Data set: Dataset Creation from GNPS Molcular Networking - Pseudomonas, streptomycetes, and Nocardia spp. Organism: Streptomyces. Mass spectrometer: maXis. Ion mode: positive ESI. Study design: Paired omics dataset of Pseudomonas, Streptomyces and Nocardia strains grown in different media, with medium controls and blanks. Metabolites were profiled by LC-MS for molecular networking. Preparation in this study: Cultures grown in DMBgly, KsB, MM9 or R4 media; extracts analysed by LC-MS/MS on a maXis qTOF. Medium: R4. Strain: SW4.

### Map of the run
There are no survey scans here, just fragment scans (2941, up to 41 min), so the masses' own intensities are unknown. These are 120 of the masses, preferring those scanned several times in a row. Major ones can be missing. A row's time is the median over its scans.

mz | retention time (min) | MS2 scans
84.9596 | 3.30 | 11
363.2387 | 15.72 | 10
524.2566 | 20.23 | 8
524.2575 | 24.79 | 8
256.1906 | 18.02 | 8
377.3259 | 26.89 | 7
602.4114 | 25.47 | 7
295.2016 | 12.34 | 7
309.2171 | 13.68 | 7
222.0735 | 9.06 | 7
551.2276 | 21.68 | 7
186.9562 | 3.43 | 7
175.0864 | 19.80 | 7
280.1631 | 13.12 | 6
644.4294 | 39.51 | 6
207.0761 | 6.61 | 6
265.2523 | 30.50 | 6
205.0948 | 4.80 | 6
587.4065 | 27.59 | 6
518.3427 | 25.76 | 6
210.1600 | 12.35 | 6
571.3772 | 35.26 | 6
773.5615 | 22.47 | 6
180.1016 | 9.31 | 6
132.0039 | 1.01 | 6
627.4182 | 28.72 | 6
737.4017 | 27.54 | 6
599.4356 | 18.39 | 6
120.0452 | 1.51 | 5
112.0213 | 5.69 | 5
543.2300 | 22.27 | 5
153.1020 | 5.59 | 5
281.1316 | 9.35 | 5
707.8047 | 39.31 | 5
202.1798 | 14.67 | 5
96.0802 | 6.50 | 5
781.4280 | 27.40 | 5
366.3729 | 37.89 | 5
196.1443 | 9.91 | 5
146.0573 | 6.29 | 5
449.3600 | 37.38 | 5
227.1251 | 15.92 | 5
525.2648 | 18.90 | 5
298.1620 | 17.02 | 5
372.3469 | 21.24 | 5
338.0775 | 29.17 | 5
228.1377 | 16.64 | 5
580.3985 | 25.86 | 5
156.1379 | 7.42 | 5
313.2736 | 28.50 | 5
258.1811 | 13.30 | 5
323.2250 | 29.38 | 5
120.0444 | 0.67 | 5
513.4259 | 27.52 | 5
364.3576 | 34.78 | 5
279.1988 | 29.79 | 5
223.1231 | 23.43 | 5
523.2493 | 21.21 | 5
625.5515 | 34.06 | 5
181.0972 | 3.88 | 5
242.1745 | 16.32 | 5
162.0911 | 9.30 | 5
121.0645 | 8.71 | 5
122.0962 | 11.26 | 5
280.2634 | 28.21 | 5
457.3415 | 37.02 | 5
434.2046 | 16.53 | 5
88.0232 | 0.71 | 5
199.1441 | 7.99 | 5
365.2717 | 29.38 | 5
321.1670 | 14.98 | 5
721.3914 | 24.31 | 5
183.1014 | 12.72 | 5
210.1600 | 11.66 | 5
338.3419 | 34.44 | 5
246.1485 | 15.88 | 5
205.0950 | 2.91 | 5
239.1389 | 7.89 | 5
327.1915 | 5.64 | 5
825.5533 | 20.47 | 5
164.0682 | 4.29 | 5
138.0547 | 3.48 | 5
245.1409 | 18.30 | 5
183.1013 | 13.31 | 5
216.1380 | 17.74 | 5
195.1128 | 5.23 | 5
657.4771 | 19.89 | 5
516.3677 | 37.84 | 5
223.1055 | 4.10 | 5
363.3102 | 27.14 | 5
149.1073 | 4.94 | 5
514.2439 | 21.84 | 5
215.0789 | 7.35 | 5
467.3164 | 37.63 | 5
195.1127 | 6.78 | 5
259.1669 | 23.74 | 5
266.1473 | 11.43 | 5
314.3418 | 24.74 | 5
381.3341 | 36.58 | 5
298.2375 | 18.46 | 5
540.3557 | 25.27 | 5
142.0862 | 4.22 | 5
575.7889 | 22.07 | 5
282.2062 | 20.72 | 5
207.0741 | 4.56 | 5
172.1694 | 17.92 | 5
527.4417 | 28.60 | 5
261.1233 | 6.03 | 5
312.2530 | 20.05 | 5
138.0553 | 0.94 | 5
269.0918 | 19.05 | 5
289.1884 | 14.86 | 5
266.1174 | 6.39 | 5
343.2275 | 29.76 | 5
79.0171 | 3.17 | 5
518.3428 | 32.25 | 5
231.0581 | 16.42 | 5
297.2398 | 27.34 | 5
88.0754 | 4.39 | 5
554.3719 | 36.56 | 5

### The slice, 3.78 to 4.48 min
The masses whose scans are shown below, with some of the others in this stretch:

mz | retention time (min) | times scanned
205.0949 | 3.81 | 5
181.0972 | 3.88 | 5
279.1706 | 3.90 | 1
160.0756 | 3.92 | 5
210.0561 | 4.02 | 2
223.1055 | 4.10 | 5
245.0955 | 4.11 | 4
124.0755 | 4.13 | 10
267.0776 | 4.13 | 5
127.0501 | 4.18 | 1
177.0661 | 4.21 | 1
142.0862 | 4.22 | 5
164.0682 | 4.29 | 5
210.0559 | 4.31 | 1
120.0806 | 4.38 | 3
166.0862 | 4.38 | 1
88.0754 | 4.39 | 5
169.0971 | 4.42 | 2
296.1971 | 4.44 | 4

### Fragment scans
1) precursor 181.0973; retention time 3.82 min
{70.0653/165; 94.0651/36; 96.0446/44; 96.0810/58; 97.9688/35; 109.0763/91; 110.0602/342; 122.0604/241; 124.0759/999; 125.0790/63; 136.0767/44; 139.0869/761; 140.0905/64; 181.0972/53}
Ion formula C9H13N2O2+; adduct and structure open. Confidence 1.00.
Peak formulas, by exact mass:
- 70.0653 C4H8N+
- 96.0446 C5H6NO+ (C4H7NO lost)
- 96.0810 C6H10N+ (C3H3NO2 lost)
- 109.0763 C6H9N2+ (C3H4O2 lost)
- 110.0602 C6H8NO+ (C3H5NO lost)
- 122.0604 C7H8NO+ (C2H5NO lost)
- 124.0759 C7H10NO+ (C2H3NO lost)
- 136.0767 C8H10NO+ (CH3NO lost)
- 139.0869 C7H11N2O+ (C2H2O lost)
- 181.0972 C9H13N2O2+ (precursor)

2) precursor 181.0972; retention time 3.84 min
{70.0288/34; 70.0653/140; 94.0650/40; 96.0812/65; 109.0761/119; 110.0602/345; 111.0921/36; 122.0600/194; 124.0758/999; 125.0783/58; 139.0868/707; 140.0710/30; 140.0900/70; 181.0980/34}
Ion formula C9H13N2O2+; adduct and structure open. Confidence 1.00.
Peak formulas, by exact mass:
- 70.0653 C4H8N+
- 94.0650 C6H8N+ (C3H5NO2 lost)
- 96.0812 C6H10N+ (C3H3NO2 lost)
- 109.0761 C6H9N2+ (C3H4O2 lost)
- 110.0602 C6H8NO+ (C3H5NO lost)
- 122.0600 C7H8NO+ (C2H5NO lost)
- 124.0758 C7H10NO+ (C2H3NO lost)
- 139.0868 C7H11N2O+ (C2H2O lost)
- 181.0980 C9H13N2O2+ (precursor)

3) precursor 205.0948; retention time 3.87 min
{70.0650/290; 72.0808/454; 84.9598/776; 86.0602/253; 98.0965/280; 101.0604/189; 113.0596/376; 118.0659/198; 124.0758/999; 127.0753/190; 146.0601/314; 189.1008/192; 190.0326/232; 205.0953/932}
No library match. No formula scored well. By mass alone: 127.0753 C7H11O2+, 124.0758 C7H10NO+, 113.0596 C6H9O2+, 101.0604 C5H9O2+, 98.0965 C6H12N+, 86.0602 C4H8NO+, 72.0808 C4H10N+, 70.0650 C4H8N+. Commonly read as 70.0650 (proline immonium), though other structures fit.

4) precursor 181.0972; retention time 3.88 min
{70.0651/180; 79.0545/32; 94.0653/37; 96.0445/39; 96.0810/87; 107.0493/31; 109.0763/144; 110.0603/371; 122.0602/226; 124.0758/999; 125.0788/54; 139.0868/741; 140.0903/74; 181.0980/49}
Ion formula C9H13N2O2+; adduct and structure open. Confidence 1.00.
Peak formulas, by exact mass:
- 70.0651 C4H8N+
- 96.0810 C6H10N+ (C3H3NO2 lost)
- 109.0763 C6H9N2+ (C3H4O2 lost)
- 110.0603 C6H8NO+ (C3H5NO lost)
- 122.0602 C7H8NO+ (C2H5NO lost)
- 124.0758 C7H10NO+ (C2H3NO lost)
- 139.0868 C7H11N2O+ (C2H2O lost)
- 181.0980 C9H13N2O2+ (precursor)

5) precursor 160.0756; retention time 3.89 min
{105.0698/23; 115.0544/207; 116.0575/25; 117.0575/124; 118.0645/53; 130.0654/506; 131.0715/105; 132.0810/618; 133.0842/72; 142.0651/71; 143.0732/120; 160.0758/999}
Ion formula C10H10NO+; adduct and structure open. Confidence 1.00. Class: Quinolines and derivatives.
Peak formulas, by exact mass:
- 115.0544 C9H7+ (CH3NO lost)
- 117.0575 C8H7N+•
- 118.0645 C8H8N+ (C2H2O lost)
- 130.0654 C9H8N+ (CH2O lost)
- 132.0810 C9H10N+ (CO lost)
- 142.0651 C10H8N+ (H2O lost)
- 143.0732 C10H9N+•
- 160.0758 C10H10NO+ (precursor)

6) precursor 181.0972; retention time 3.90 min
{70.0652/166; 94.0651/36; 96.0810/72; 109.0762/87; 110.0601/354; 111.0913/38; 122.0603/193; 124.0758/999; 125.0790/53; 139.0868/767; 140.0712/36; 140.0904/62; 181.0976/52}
Ion formula C9H13N2O2+; adduct and structure open. Confidence 1.00.
Peak formulas, by exact mass:
- 70.0652 C4H8N+
- 96.0810 C6H10N+ (C3H3NO2 lost)
- 109.0762 C6H9N2+ (C3H4O2 lost)
- 110.0601 C6H8NO+ (C3H5NO lost)
- 122.0603 C7H8NO+ (C2H5NO lost)
- 124.0758 C7H10NO+ (C2H3NO lost)
- 139.0868 C7H11N2O+ (C2H2O lost)
- 181.0976 C9H13N2O2+ (precursor)

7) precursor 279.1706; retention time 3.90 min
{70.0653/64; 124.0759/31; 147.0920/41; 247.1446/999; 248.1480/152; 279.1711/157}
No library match. Candidate ion formulas, none certain: C15H23N2O3+ 0.30. Mass differences fit CH4O to 247.1446. By mass alone: 70.0653 C4H8N+.

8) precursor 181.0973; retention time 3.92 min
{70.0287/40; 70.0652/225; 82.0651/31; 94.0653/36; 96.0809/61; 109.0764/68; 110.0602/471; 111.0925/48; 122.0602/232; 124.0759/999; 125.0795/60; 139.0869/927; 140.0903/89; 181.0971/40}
Ion formula C9H13N2O2+; adduct and structure open. Confidence 1.00.
Peak formulas, by exact mass:
- 70.0287 C3H4NO+
- 70.0652 C4H8N+
- 96.0809 C6H10N+ (C3H3NO2 lost)
- 109.0764 C6H9N2+ (C3H4O2 lost)
- 110.0602 C6H8NO+ (C3H5NO lost)
- 111.0925 C6H11N2+ (C3H2O2 lost)
- 122.0602 C7H8NO+ (C2H5NO lost)
- 124.0759 C7H10NO+ (C2H3NO lost)
- 139.0869 C7H11N2O+ (C2H2O lost)
- 181.0971 C9H13N2O2+ (precursor)

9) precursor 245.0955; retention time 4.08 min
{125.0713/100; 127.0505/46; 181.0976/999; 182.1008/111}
C10H17N2O3S+; most likely C10H16N2O3S as [M+H]+. No structure assigned. Confidence 1.00. Class: Carboxylic acids and derivatives.
Peak formulas, by exact mass:
- 125.0713 C6H9N2O+
- 127.0505 C5H7N2O2+
- 181.0976 C9H13N2O2+ (CH4OS lost)
Possible structures for C10H16N2O3S [M+H]+ (probability):
- Cyclo(L-Pro-OMet), C[S+]([O-])CCC1NC(=O)C2CCCN2C1=O, p=46%
- not listed, p=54%

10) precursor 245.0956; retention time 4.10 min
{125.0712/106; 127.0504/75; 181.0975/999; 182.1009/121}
C10H17N2O3S+; most likely C10H16N2O3S as [M+H]+. No structure assigned. Confidence 1.00. Class: Carboxylic acids and derivatives.
Peak formulas, by exact mass:
- 125.0712 C6H9N2O+
- 127.0504 C5H7N2O2+
- 181.0975 C9H13N2O2+ (CH4OS lost)
Possible structures for C10H16N2O3S [M+H]+ (probability):
- Cyclo(L-Pro-OMet), C[S+]([O-])CCC1NC(=O)C2CCCN2C1=O, p=46%
- not listed, p=54%

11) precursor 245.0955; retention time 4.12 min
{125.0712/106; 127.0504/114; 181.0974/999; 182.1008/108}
C10H17N2O3S+; most likely C10H16N2O3S as [M+H]+. No structure assigned. Confidence 0.99. Class: Carboxylic acids and derivatives.
Peak formulas, by exact mass:
- 125.0712 C6H9N2O+
- 127.0504 C5H7N2O2+
- 181.0974 C9H13N2O2+ (CH4OS lost)
Possible structures for C10H16N2O3S [M+H]+ (probability):
- Cyclo(L-Pro-OMet), C[S+]([O-])CCC1NC(=O)C2CCCN2C1=O, p=46%
- not listed, p=54%

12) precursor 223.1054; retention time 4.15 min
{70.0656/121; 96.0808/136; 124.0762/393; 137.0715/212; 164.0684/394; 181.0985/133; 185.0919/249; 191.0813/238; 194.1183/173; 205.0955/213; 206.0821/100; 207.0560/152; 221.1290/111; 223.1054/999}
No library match. Candidate ion formulas, none certain: C9H16N2NaO3+ 0.11. Mass differences fit H2O to 205.0955. By mass alone: 124.0762 C7H10NO+, 96.0808 C6H10N+, 70.0656 C4H8N+. Commonly read as 70.0656 (proline immonium), though other structures fit.

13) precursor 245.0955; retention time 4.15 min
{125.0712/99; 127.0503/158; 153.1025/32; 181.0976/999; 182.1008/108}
C10H17N2O3S+; most likely C10H16N2O3S as [M+H]+. No structure assigned. Confidence 0.98. Class: Carboxylic acids and derivatives.
Peak formulas, by exact mass:
- 125.0712 C6H9N2O+
- 127.0503 C5H7N2O2+
- 181.0976 C9H13N2O2+ (CH4OS lost)
Possible structures for C10H16N2O3S [M+H]+ (probability):
- Cyclo(L-Pro-OMet), C[S+]([O-])CCC1NC(=O)C2CCCN2C1=O, p=46%
- not listed, p=54%

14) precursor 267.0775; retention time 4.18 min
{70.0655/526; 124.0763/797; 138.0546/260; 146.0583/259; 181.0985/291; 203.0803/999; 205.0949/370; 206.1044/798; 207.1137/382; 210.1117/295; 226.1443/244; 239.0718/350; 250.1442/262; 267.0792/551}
Comes out with scan 9, and together they fit one molecule, C10H16N2O3S, as [M+H]+ there and [M+Na]+ here. So this ion is probably C10H16N2NaO3S+.
Peak formulas, by exact mass:
- 70.0655 C4H8N+
- 124.0763 C7H10NO+
- 138.0546 C7H8NO2+
- 146.0583 C7H9NNaO+
- 203.0803 C9H12N2NaO2+ (CH4OS lost)
- 205.0949 C9H14N2NaO2+ (CH2OS lost)
- 267.0792 C10H16N2NaO3S+ (precursor)

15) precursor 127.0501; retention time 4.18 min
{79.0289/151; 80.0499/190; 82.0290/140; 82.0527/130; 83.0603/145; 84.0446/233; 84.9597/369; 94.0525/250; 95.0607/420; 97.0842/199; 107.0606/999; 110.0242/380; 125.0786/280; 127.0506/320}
C5H7N2O2+; most likely C5H6N2O2 as [M+H]+. No structure assigned.

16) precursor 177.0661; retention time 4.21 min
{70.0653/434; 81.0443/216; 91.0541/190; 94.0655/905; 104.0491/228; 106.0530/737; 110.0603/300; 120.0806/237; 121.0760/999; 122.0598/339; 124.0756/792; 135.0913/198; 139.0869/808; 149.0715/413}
Ion formula probably C9H9N2O2+. Confidence 0.66.
Peak formulas, by exact mass:
- 81.0443 C4H5N2+ (C5H4O2 lost)
- 91.0541 C7H7+ (C2H2N2O2 lost)
- 94.0655 C6H8N+ (C3HNO2 lost)
- 104.0491 C7H6N+ (C2H3NO2 lost)
- 106.0530 C6H6N2+•
- 110.0603 C6H8NO+ (C3HNO lost)
- 121.0760 C7H9N2+ (C2O2 lost)
- 122.0598 C7H8NO+ (C2HNO lost)
- 149.0715 C8H9N2O+ (CO lost)

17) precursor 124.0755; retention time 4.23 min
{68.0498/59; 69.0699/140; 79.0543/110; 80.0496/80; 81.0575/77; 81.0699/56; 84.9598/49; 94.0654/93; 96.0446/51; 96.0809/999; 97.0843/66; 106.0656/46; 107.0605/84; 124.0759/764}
Ion formula C7H10NO+; adduct and structure open. Confidence 1.00.
Peak formulas, by exact mass:
- 68.0498 C4H6N+ (C3H4O lost)
- 69.0699 C5H9+ (C2HNO lost)
- 79.0543 C6H7+ (CH3NO lost)
- 80.0496 C5H6N+ (C2H4O lost)
- 81.0699 C6H9+ (HNCO lost)
- 94.0654 C6H8N+ (CH2O lost)
- 96.0446 C5H6NO+ (C2H4 lost)
- 96.0809 C6H10N+ (CO lost)
- 106.0656 C7H8N+ (H2O lost)
- 124.0759 C7H10NO+ (precursor)

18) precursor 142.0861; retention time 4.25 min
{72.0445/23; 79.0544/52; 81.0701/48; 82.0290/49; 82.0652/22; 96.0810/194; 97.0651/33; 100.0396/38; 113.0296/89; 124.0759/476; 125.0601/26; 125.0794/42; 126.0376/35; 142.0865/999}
C7H12NO2+; most likely C7H11NO2 as [M+H]+. No structure assigned. Confidence 0.89.
Peak formulas, by exact mass:
- 72.0445 C3H6NO+ (C4H6O lost)
- 79.0544 C6H7+ (CH5NO2 lost)
- 81.0701 C6H9+ (CH3NO2 lost)
- 82.0290 C4H4NO+ (C3H8O lost)
- 82.0652 C5H8N+ (C2H4O2 lost)
- 96.0810 C6H10N+ (CH2O2 lost)
- 97.0651 C6H9O+ (CH3NO lost)
- 100.0396 C4H6NO2+ (C3H6 lost)
- 124.0759 C7H10NO+ (H2O lost)
- 125.0601 C7H9O2+ (NH3 lost)
- 142.0865 C7H12NO2+ (precursor)

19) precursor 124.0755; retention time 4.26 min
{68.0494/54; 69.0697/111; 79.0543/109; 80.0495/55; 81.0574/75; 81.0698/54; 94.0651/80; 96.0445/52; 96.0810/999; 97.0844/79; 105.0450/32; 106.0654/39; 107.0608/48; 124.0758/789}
Ion formula C7H10NO+; adduct and structure open. Confidence 1.00.
Peak formulas, by exact mass:
- 68.0494 C4H6N+ (C3H4O lost)
- 69.0697 C5H9+ (C2HNO lost)
- 79.0543 C6H7+ (CH3NO lost)
- 80.0495 C5H6N+ (C2H4O lost)
- 81.0698 C6H9+ (HNCO lost)
- 94.0651 C6H8N+ (CH2O lost)
- 96.0445 C5H6NO+ (C2H4 lost)
- 96.0810 C6H10N+ (CO lost)
- 124.0758 C7H10NO+ (precursor)

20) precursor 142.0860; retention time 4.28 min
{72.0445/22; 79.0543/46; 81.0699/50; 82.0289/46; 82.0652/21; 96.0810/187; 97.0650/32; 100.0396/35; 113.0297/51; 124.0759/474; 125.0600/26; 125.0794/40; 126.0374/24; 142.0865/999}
C7H12NO2+; most likely C7H11NO2 as [M+H]+. No structure assigned. Confidence 0.88.
Peak formulas, by exact mass:
- 72.0445 C3H6NO+ (C4H6O lost)
- 79.0543 C6H7+ (CH5NO2 lost)
- 81.0699 C6H9+ (CH3NO2 lost)
- 82.0289 C4H4NO+ (C3H8O lost)
- 82.0652 C5H8N+ (C2H4O2 lost)
- 96.0810 C6H10N+ (CH2O2 lost)
- 97.0650 C6H9O+ (CH3NO lost)
- 100.0396 C4H6NO2+ (C3H6 lost)
- 124.0759 C7H10NO+ (H2O lost)
- 125.0600 C7H9O2+ (NH3 lost)
- 142.0865 C7H12NO2+ (precursor)

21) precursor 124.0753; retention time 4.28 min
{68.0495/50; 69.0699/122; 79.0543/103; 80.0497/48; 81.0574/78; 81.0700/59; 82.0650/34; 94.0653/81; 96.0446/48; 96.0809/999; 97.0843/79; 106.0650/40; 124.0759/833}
Ion formula C7H10NO+; adduct and structure open. Confidence 1.00.
Peak formulas, by exact mass:
- 68.0495 C4H6N+ (C3H4O lost)
- 69.0699 C5H9+ (C2HNO lost)
- 79.0543 C6H7+ (CH3NO lost)
- 80.0497 C5H6N+ (C2H4O lost)
- 81.0700 C6H9+ (HNCO lost)
- 94.0653 C6H8N+ (CH2O lost)
- 96.0446 C5H6NO+ (C2H4 lost)
- 96.0809 C6H10N+ (CO lost)
- 124.0759 C7H10NO+ (precursor)

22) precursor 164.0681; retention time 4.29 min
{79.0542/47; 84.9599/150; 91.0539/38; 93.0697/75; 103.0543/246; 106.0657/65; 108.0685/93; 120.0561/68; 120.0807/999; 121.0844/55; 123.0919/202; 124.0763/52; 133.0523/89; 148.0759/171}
Appears at about the same time as scan 18, and the two masses fit one molecule, C7H11NO2, as [M+H]+ there and [M+Na]+ here. So this ion is probably C7H11NNaO2+.

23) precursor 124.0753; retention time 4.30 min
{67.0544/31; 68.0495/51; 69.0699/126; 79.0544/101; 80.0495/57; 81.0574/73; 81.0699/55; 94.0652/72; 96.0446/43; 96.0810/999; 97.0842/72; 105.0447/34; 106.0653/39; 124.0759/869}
Ion formula C7H10NO+; adduct and structure open. Confidence 1.00.
Peak formulas, by exact mass:
- 68.0495 C4H6N+ (C3H4O lost)
- 69.0699 C5H9+ (C2HNO lost)
- 79.0544 C6H7+ (CH3NO lost)
- 80.0495 C5H6N+ (C2H4O lost)
- 81.0699 C6H9+ (HNCO lost)
- 94.0652 C6H8N+ (CH2O lost)
- 96.0446 C5H6NO+ (C2H4 lost)
- 96.0810 C6H10N+ (CO lost)
- 124.0759 C7H10NO+ (precursor)

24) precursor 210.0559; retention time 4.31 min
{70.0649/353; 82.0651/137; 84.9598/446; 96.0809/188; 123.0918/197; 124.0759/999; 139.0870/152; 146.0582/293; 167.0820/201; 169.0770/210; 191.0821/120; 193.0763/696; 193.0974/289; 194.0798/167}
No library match. No formula scored well. By mass alone: 70.0649 C4H8N+. Commonly read as 70.0649 (proline immonium), though other structures fit.

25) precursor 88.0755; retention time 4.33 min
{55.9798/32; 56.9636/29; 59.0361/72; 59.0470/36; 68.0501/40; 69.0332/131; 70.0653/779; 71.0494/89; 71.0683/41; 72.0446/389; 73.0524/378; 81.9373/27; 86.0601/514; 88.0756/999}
C4H10NO+; most likely C4H9NO as [M+H]+. No structure assigned. Confidence 0.98.
Peak formulas, by exact mass:
- 70.0653 C4H8N+ (H2O lost)
- 71.0494 C4H7O+ (NH3 lost)
- 72.0446 C3H6NO+ (CH4 lost)
- 88.0756 C4H10NO+ (precursor)
Possible structures for C4H9NO [M+H]+ (probability):
- Isobutyramide, CC(C)C(N)=O, p=17%
- Butyramide, CCCC(N)=O, p=12%
- Dimethylacetamide, CC(=O)N(C)C, p=4%
- not listed, p=67%

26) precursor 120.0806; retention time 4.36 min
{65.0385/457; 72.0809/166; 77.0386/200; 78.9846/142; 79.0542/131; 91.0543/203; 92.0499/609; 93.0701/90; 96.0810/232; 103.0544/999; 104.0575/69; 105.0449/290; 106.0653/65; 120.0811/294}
Ion formula C8H10N+; adduct and structure open. May be an in-source fragment. Confidence 1.00.
Peak formulas, by exact mass:
- 65.0385 C5H5+ (C3H5N lost)
- 77.0386 C6H5+ (C2H5N lost)
- 79.0542 C6H7+ (C2H3N lost)
- 91.0543 C7H7+ (CH3N lost)
- 92.0499 C6H6N+ (C2H4 lost)
- 93.0701 C7H9+ (HCN lost)
- 103.0544 C8H7+ (NH3 lost)
- 106.0653 C7H8N+ (CH2 lost)
- 120.0811 C8H10N+ (precursor)

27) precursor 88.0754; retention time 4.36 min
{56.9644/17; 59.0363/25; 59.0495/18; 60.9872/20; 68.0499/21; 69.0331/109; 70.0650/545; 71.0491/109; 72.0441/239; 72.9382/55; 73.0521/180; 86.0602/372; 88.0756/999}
C4H10NO+; most likely C4H9NO as [M+H]+. No structure assigned. Confidence 0.98.
Peak formulas, by exact mass:
- 70.0650 C4H8N+ (H2O lost)
- 71.0491 C4H7O+ (NH3 lost)
- 72.0441 C3H6NO+ (CH4 lost)
- 88.0756 C4H10NO+ (precursor)
Possible structures for C4H9NO [M+H]+ (probability):
- Isobutyramide, CC(C)C(N)=O, p=17%
- Butyramide, CCCC(N)=O, p=12%
- Dimethylacetamide, CC(=O)N(C)C, p=4%
- not listed, p=67%

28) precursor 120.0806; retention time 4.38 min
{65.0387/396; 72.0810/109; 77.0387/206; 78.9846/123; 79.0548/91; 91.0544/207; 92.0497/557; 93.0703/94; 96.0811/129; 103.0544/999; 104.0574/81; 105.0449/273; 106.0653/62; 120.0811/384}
Ion formula C8H10N+; adduct and structure open. May be an in-source fragment. Confidence 1.00.
Peak formulas, by exact mass:
- 65.0387 C5H5+ (C3H5N lost)
- 77.0387 C6H5+ (C2H5N lost)
- 79.0548 C6H7+ (C2H3N lost)
- 91.0544 C7H7+ (CH3N lost)
- 92.0497 C6H6N+ (C2H4 lost)
- 93.0703 C7H9+ (HCN lost)
- 103.0544 C8H7+ (NH3 lost)
- 106.0653 C7H8N+ (CH2 lost)
- 120.0811 C8H10N+ (precursor)

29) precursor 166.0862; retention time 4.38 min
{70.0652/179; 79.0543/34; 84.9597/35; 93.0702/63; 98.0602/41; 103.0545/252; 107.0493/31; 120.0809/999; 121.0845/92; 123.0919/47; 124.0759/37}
Level 3: C9H11NO2 | [M+H]+ | Phenylalanine or isomer | c1cccc(CC(N)C(=O)O)c1. Belongs to Carboxylic acids and derivatives.
Peak formulas, by exact mass:
- 79.0543 C6H7+ (C3H5NO2 lost)
- 93.0702 C7H9+ (C2H3NO2 lost)
- 103.0545 C8H7+ (CH5NO2 lost)
- 107.0493 C7H7O+ (C2H5NO lost)
- 120.0809 C8H10N+ (CH2O2 lost)

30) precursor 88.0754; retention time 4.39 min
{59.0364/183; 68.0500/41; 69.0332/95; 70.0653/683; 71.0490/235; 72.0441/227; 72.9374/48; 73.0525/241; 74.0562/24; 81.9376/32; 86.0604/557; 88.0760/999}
C4H10NO+; most likely C4H9NO as [M+H]+. No structure assigned. Confidence 0.98.
Peak formulas, by exact mass:
- 70.0653 C4H8N+ (H2O lost)
- 71.0490 C4H7O+ (NH3 lost)
- 72.0441 C3H6NO+ (CH4 lost)
- 88.0760 C4H10NO+ (precursor)
Possible structures for C4H9NO [M+H]+ (probability):
- Isobutyramide, CC(C)C(N)=O, p=17%
- Butyramide, CCCC(N)=O, p=12%
- Dimethylacetamide, CC(=O)N(C)C, p=4%
- not listed, p=67%

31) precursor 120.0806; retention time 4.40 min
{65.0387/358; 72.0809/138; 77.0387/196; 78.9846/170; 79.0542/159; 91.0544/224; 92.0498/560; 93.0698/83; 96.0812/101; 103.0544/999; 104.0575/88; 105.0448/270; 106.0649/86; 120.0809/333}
Ion formula C8H10N+; adduct and structure open. May be an in-source fragment. Confidence 1.00.
Peak formulas, by exact mass:
- 65.0387 C5H5+ (C3H5N lost)
- 77.0387 C6H5+ (C2H5N lost)
- 79.0542 C6H7+ (C2H3N lost)
- 91.0544 C7H7+ (CH3N lost)
- 92.0498 C6H6N+ (C2H4 lost)
- 93.0698 C7H9+ (HCN lost)
- 103.0544 C8H7+ (NH3 lost)
- 106.0649 C7H8N+ (CH2 lost)
- 120.0809 C8H10N+ (precursor)

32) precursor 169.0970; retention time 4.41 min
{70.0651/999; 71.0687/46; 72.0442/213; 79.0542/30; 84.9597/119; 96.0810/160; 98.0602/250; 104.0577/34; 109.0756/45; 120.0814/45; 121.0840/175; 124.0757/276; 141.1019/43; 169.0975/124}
Tentatively Cyclo(-Ala-Pro), CC1N=C(O)C2CCCN2C1=O or a related isomer (C8H12N2O2, [M+H]+). Confidence 0.51. Class: Carboxylic acids and derivatives.
Peak formulas, by exact mass:
- 70.0651 C4H8N+ (C4H5NO2 lost)
- 72.0442 C3H6NO+ (C5H7NO lost)
- 96.0810 C6H10N+ (C2H3NO2 lost)
- 98.0602 C5H8NO+ (C3H5NO lost)
- 109.0756 C6H9N2+ (C2H4O2 lost)
- 124.0757 C7H10NO+ (CH3NO lost)
- 141.1019 C7H13N2O+ (CO lost)
- 169.0975 C8H13N2O2+ (precursor)
Possible structures for C8H12N2O2 [M+H]+ (probability):
- Cyclo(-Ala-Pro), CC1N=C(O)C2CCCN2C1=O, p=39%
- not listed, p=61%

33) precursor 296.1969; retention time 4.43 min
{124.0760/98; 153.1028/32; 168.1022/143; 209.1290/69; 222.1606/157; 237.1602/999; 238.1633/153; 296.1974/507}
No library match. Candidate ion formulas, none certain: C15H26N3O3+ 0.85. Assuming C15H26N3O3+: assigned product ions: 237.1602 C13H21N2O2+, 222.1606 C12H20N3O+, 209.1290 C11H17N2O2+, 168.1022 C9H14NO2+, 124.0760 C7H10NO+.

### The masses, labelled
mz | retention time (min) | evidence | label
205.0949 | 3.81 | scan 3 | unassigned
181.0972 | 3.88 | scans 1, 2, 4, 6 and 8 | C9H13N2O2+
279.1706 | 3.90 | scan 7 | unassigned
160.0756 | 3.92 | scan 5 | C10H10NO+
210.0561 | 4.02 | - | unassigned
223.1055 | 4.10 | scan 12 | unassigned
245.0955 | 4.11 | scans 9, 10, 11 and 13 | probably C10H16N2O3S [M+H]+
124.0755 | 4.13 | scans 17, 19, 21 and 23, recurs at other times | C7H10NO+ (perhaps background, or a peak's tail)
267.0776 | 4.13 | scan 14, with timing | probably [M+Na]+ of the molecule that gives 245.0955 (C10H16N2O3S)
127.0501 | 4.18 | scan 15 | probably C5H6N2O2 [M+H]+
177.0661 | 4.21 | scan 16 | tentatively C9H9N2O2+
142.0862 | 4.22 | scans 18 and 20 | probably C7H11NO2 [M+H]+
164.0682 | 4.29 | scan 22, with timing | probably [M+Na]+ of the molecule that gives 142.0862 (C7H11NO2)
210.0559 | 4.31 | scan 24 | unassigned
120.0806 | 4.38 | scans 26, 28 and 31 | C8H10N+
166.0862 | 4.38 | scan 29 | tentatively Phenylalanine or an isomer, C9H11NO2 [M+H]+
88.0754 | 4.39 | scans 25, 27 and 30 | probably C4H9NO [M+H]+
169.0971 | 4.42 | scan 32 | tentatively Cyclo(-Ala-Pro) or an isomer, C8H12N2O2 [M+H]+
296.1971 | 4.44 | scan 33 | unassigned

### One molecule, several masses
- At 4.11 min, 2 masses probably come from one molecule, C10H16N2O3S: 245.0955 [M+H]+ and 267.0776 [M+Na]+.
- At 4.22 min, 2 masses probably come from one molecule, C7H11NO2: 142.0862 [M+H]+ and 164.0682 [M+Na]+.